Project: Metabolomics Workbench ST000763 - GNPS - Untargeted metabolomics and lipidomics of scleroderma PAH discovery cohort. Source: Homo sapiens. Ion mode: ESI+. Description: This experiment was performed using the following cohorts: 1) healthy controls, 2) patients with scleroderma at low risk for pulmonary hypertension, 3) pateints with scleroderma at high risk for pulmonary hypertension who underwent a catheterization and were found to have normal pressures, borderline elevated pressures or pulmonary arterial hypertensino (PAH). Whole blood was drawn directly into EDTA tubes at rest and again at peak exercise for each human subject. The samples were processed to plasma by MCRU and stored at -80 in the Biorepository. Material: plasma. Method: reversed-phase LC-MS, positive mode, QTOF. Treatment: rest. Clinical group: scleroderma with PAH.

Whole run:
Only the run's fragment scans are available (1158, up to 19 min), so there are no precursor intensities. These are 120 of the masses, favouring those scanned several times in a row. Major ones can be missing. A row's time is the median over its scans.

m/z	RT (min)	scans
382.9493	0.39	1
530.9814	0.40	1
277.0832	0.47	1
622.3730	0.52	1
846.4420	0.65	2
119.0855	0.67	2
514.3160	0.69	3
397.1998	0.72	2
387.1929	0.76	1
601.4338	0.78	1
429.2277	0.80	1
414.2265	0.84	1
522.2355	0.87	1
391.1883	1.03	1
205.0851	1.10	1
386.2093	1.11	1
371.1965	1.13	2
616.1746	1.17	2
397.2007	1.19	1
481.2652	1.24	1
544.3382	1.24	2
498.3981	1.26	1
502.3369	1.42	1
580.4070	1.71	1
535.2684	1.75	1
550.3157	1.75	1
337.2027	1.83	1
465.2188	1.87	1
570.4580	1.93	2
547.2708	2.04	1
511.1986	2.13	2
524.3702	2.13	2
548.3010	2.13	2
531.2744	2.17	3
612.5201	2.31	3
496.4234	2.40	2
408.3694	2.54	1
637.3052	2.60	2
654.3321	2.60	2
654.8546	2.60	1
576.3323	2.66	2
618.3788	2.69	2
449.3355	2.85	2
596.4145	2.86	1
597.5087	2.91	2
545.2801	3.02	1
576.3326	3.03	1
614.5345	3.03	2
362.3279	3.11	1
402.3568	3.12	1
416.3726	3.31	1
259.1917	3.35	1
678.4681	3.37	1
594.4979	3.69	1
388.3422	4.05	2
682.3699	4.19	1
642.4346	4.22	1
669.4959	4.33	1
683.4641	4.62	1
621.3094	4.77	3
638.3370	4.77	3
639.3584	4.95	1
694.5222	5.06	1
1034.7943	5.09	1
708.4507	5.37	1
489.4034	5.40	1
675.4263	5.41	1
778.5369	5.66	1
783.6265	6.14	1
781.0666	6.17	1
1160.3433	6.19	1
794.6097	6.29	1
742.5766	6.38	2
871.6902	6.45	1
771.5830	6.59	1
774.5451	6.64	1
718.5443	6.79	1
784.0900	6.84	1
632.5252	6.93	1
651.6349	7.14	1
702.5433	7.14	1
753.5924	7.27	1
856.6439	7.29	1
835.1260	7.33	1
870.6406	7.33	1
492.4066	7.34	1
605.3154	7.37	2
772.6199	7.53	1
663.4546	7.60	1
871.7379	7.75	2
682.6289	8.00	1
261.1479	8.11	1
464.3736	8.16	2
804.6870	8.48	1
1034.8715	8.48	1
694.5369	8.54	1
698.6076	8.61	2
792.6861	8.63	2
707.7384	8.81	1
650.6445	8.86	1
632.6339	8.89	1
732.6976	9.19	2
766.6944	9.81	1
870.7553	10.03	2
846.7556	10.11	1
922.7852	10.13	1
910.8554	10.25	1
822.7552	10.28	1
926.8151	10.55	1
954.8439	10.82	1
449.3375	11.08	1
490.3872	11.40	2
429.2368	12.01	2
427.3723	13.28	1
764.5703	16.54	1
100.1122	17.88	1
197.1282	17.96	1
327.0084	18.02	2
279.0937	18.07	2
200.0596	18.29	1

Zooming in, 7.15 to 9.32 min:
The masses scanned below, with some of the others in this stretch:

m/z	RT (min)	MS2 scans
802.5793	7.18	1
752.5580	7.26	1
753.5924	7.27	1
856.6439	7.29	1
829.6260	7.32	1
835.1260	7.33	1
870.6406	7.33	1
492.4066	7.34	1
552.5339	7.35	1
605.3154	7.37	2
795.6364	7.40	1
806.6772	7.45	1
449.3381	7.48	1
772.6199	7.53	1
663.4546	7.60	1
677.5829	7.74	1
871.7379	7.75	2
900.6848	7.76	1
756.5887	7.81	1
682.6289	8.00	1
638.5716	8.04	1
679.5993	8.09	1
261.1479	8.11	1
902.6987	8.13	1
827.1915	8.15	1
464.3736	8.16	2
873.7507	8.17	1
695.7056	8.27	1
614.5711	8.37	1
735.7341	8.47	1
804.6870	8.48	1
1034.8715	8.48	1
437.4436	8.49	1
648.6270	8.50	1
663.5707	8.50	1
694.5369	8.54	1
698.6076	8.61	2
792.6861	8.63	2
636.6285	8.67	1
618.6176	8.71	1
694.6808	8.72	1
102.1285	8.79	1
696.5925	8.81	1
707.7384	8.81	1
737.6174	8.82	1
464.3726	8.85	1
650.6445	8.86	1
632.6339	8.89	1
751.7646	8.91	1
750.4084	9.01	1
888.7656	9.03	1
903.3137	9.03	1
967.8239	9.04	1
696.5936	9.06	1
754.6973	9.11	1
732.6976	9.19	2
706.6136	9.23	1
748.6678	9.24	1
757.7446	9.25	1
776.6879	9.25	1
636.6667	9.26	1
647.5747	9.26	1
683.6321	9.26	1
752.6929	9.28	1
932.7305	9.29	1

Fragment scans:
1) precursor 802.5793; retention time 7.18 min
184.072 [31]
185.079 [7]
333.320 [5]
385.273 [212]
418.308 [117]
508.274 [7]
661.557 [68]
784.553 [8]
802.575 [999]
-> Composition C47H81NO7P+; not identified further. Confidence 0.99. Class: Glycerophospholipids.
Annotated peaks:
  802.575 precursor
  661.557 C45H73O3+

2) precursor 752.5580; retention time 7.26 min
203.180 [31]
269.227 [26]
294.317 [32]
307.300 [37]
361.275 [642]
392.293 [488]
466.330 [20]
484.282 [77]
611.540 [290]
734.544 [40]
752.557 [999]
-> [M+H]+ of PE O-38:5, C43H78NO7P. Confidence 0.99.
Annotated peaks:
  752.557 precursor
  734.544 C43H77NO6P+ (H2O lost)
  611.540 C41H71O3+
  484.282 C25H43NO6P+
  361.275 C23H37O3+
  307.300 C21H39O+
  294.317 C20H40N+
  269.227 C20H29+
  203.180 C15H23+

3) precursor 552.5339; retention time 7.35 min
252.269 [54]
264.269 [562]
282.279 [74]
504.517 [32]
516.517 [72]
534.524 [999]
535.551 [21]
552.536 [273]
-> Lipid: Cer 18:1;O2/17:0 (C35H69NO3, [M+H]+). Double-bond positions are not determined.
Annotated peaks:
  552.536 precursor
  534.524 C35H68NO2+ (H2O lost)
  516.517 C35H66NO+ (2 H2O lost)
  282.279 C18H36NO+
  264.269 C18H34N+
  252.269 C17H34N+

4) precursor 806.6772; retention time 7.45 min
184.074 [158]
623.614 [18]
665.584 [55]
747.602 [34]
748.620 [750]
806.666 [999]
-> Tentatively the lipid SM 40:0;O3 (C45H93N2O7P, [M+H]+). What was isolated is the M+1 isotope of that ion. Confidence 0.56.

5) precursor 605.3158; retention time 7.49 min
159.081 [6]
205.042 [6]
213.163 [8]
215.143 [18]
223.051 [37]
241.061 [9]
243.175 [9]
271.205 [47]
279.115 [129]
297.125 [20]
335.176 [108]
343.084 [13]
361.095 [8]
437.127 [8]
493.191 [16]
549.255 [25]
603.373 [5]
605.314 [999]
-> [M+H]+, C33H50O6P2, CC(C)(C)c1ccc(OP2OCC3(CO2)COP(Oc2ccc(C(C)(C)C)cc2C(C)(C)C)OC3)c(C(C)(C)C)c1, Bis (2,4-di-tert-butylphenyl) pentaerythritol diphosphite [level 2].
Annotated peaks:
  605.314 precursor
  279.115 C15H20O3P+
  271.205 C19H27O+
  243.175 C17H23O+
  215.143 C15H19O+
  213.163 C16H21+
  159.081 C11H11O+

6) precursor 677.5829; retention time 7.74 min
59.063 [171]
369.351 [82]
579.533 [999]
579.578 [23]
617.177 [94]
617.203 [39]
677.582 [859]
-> Composition C41H77N2O5+; not identified further. Another ion of the same compound would help confirm this. Confidence 0.95.
Annotated peaks:
  677.582 precursor
  579.533 C37H71O4+ (C4H6N2O lost)
  369.351 C27H45+

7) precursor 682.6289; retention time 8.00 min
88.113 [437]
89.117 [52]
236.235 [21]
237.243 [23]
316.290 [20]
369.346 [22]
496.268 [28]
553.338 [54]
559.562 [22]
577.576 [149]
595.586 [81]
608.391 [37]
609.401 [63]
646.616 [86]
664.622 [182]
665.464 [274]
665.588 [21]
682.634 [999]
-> Likely formula C42H83NO5 ([M+H]+, ion C42H84NO5+). Confidence 0.92. Class: Sphingolipids.
Annotated peaks:
  682.634 precursor
  664.622 C42H82NO4+ (H2O lost)
  646.616 C42H80NO3+ (2 H2O lost)
  88.113 C5H14N+

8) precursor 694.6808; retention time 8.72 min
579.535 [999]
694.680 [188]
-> Likely inorganic or metal-containing ion. Confidence 0.80.

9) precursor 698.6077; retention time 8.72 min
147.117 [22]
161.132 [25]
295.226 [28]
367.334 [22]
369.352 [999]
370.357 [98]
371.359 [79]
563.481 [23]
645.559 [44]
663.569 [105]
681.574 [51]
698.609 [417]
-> Likely formula C45H76O4 ([M+NH4]+, ion C45H80NO4+). Confidence 0.96. Class: Steroids and steroid derivatives.
Annotated peaks:
  698.609 precursor
  663.569 C45H75O3+ (H2O + NH3 lost)
  645.559 C45H73O2+ (2 H2O + NH3 lost)
  369.352 C27H45+

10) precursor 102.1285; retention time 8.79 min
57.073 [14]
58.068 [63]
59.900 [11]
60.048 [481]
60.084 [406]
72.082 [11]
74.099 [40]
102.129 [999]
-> Tentative composition C6H16N+.

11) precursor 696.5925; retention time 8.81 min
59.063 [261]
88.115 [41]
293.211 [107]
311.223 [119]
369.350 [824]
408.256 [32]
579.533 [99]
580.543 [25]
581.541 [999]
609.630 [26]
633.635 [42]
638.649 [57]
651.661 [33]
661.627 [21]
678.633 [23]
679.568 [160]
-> Tentative composition C45H78NO4+. Confidence 0.73. Class: Steroids and steroid derivatives.
Annotated peaks:
  679.568 C45H75O4+ (NH3 lost)
  579.533 C37H71O4+
  369.350 C27H45+
  311.223 C18H31O4+
  293.211 C18H29O3+

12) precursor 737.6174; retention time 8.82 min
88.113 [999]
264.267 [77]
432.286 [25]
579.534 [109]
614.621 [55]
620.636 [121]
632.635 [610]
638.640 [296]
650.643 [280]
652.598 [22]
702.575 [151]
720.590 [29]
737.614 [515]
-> Tentative composition C47H81N2O4+. Another ion of the same compound would help confirm this.

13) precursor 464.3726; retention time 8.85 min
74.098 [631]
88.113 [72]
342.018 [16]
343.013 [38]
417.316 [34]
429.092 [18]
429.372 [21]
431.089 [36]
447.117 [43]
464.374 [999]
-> Tentative composition C28H50NO4+. A better scan would help confirm this.

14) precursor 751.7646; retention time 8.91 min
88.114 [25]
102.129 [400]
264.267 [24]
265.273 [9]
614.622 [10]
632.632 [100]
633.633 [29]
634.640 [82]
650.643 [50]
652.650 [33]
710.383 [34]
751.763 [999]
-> Low-mass fragments fit 102.129 C6H16N+. Ranked ion formulas (unconfirmed): C48H99N2O3+, score 0.29. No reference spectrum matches.

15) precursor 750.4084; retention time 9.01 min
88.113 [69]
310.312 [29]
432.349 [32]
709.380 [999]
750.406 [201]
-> Low-mass fragments fit 88.113 C5H14N+. Ranked ion formulas (unconfirmed): C39H60NO13+, score 0.09. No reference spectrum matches.

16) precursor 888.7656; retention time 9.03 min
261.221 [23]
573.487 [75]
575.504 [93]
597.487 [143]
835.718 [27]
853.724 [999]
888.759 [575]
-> Likely formula C55H98O7 ([M+NH4]+, ion C55H102NO7+). Confidence 0.99. Class: Glycerolipids.
Annotated peaks:
  888.759 precursor
  853.724 C55H97O6+ (H2O + NH3 lost)
  575.504 C37H67O4+
  573.487 C37H65O4+

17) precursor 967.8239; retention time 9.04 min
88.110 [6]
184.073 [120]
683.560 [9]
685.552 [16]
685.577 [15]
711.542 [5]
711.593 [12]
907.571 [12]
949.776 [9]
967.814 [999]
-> Tentative composition C57H112N2O7P+. Confidence 0.61.
Annotated peaks:
  967.814 precursor
  711.542 C40H76N2O6P+
  685.552 C40H78O6P+
  184.073 C5H15NO4P+

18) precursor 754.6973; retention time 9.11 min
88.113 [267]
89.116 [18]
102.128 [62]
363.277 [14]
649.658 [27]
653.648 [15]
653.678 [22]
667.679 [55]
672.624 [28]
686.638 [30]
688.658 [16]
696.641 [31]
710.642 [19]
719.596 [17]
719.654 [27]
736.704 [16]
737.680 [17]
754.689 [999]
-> Composition C46H92NO6+; not identified further. Confidence 0.93. Class: Glycerolipids. A better scan would help confirm this.
Annotated peaks:
  754.689 precursor
  719.654 C46H87O5+ (H2O + NH3 lost)
  688.658 C45H86NO3+
  653.678 C43H89O3+

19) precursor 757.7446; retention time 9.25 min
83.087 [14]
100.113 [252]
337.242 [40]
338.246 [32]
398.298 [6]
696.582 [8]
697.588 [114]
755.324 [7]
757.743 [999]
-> Low-mass fragments fit 100.113 C6H14N+, 83.087 C6H11+. No confident formula. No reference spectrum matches.

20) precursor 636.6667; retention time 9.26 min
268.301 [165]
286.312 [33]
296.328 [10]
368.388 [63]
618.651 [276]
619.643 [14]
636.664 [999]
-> Composition C42H86NO2+; not identified further.

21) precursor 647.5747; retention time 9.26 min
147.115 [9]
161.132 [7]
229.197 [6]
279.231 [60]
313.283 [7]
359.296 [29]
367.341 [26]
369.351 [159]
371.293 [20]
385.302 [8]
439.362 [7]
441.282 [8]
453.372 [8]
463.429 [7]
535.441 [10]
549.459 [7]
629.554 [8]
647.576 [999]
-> Tentatively the lipid CE 18:3 (C45H74O2, [M+H]+). Confidence 0.51.
Annotated peaks:
  647.576 precursor
  463.429 C34H55+
  453.372 C31H49O2+
  371.293 C25H39O2+
  369.351 C27H45+
  359.296 C24H39O2+
  279.231 C18H31O2+
  161.132 C12H17+

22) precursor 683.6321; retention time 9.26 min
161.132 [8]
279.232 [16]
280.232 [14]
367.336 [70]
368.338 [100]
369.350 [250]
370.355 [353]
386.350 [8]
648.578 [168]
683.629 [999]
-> Tentative composition C44H84NaO3+. Another ion of the same compound would help confirm this. Confidence 0.79.
Annotated peaks:
  683.629 precursor
  279.232 C18H31O2+

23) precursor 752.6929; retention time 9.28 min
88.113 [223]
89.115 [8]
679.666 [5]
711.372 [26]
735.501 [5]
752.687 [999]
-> Low-mass fragments fit 88.113 C5H14N+. Ranked ion formulas (unconfirmed): C50H90NO3+, score 0.50. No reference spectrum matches.

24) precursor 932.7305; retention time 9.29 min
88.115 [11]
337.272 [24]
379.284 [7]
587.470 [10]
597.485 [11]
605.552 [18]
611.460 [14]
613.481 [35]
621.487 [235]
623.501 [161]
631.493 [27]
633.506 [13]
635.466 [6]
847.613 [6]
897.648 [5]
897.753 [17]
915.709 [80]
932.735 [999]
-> Tentative composition C59H98NO7+. Confidence 0.59.
Annotated peaks:
  932.735 precursor
  915.709 C59H95O7+ (NH3 lost)
  633.506 C39H69O6+
  631.493 C39H67O6+
  623.501 C41H67O4+
  621.487 C41H65O4+
  613.481 C39H65O5+
  605.552 C39H73O4+
  597.485 C39H65O4+
  337.272 C21H37O3+

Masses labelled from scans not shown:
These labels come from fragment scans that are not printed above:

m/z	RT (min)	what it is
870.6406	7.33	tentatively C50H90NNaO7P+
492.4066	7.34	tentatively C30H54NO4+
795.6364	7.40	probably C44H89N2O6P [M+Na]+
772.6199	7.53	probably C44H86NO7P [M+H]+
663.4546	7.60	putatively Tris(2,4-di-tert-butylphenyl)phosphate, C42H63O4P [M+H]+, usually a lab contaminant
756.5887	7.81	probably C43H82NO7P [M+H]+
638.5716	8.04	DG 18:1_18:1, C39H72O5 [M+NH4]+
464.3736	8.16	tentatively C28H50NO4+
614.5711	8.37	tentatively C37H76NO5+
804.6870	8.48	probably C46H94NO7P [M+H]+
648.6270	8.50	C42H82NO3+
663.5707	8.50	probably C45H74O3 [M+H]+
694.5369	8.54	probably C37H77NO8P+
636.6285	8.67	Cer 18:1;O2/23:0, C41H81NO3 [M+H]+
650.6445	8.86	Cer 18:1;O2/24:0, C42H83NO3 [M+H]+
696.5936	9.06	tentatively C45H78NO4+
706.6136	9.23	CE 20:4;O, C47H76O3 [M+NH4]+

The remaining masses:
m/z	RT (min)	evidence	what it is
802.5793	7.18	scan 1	C47H81NO7P+
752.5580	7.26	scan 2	PE O-38:5, C43H78NO7P [M+H]+
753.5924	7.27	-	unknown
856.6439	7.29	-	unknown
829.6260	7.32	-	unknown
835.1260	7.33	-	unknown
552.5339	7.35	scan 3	Cer 18:1;O2/17:0, C35H69NO3 [M+H]+
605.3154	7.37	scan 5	putatively Bis (2,4-di-tert-butylphenyl) pentaerythritol diphosphite, C33H50O6P2 [M+H]+, usually a lab contaminant
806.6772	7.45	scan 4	perhaps an isotope peak of C45H94N2O7P+
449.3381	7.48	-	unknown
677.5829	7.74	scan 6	probably C41H77N2O5+
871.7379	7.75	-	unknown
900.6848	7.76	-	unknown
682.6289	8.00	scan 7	probably C42H83NO5 [M+H]+
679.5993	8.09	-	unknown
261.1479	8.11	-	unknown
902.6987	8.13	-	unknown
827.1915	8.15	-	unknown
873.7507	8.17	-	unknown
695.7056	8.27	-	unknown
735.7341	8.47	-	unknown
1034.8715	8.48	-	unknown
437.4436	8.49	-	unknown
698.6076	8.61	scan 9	probably C45H76O4 [M+NH4]+
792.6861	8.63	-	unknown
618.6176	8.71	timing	probably [M+H-H2O]+ of the molecule that gives 636.6285 (Cer 18:1;O2/23:0)
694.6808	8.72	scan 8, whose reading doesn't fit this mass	unknown
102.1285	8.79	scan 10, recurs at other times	tentatively C6H16N+ (perhaps background, or a peak's tail)
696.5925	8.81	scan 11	tentatively C45H78NO4+
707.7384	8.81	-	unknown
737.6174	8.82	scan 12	tentatively C47H81N2O4+
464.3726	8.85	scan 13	tentatively C28H50NO4+
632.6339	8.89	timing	probably [M+H-H2O]+ of the molecule that gives 650.6445 (Cer 18:1;O2/24:0)
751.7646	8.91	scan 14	unknown
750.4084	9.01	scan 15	unknown
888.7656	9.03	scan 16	probably C55H98O7 [M+NH4]+
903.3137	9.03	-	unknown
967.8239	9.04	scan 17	tentatively C57H112N2O7P+
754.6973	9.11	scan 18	probably C46H92NO6+
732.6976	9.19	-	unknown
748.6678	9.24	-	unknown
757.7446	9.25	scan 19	unknown
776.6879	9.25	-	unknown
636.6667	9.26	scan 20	probably C42H86NO2+
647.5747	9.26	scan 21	tentatively CE 18:3, C45H74O2 [M+H]+
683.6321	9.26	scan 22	tentatively C44H84NaO3+
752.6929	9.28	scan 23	unknown
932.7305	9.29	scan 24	tentatively C59H98NO7+

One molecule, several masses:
- At 8.67 min, 2 masses probably come from one molecule, Cer 18:1;O2/23:0 (C41H81NO3): 636.6285 [M+H]+ and 618.6176 [M+H-H2O]+.
- At 8.86 min, 2 masses probably come from one molecule, Cer 18:1;O2/24:0 (C42H83NO3): 650.6445 [M+H]+ and 632.6339 [M+H-H2O]+.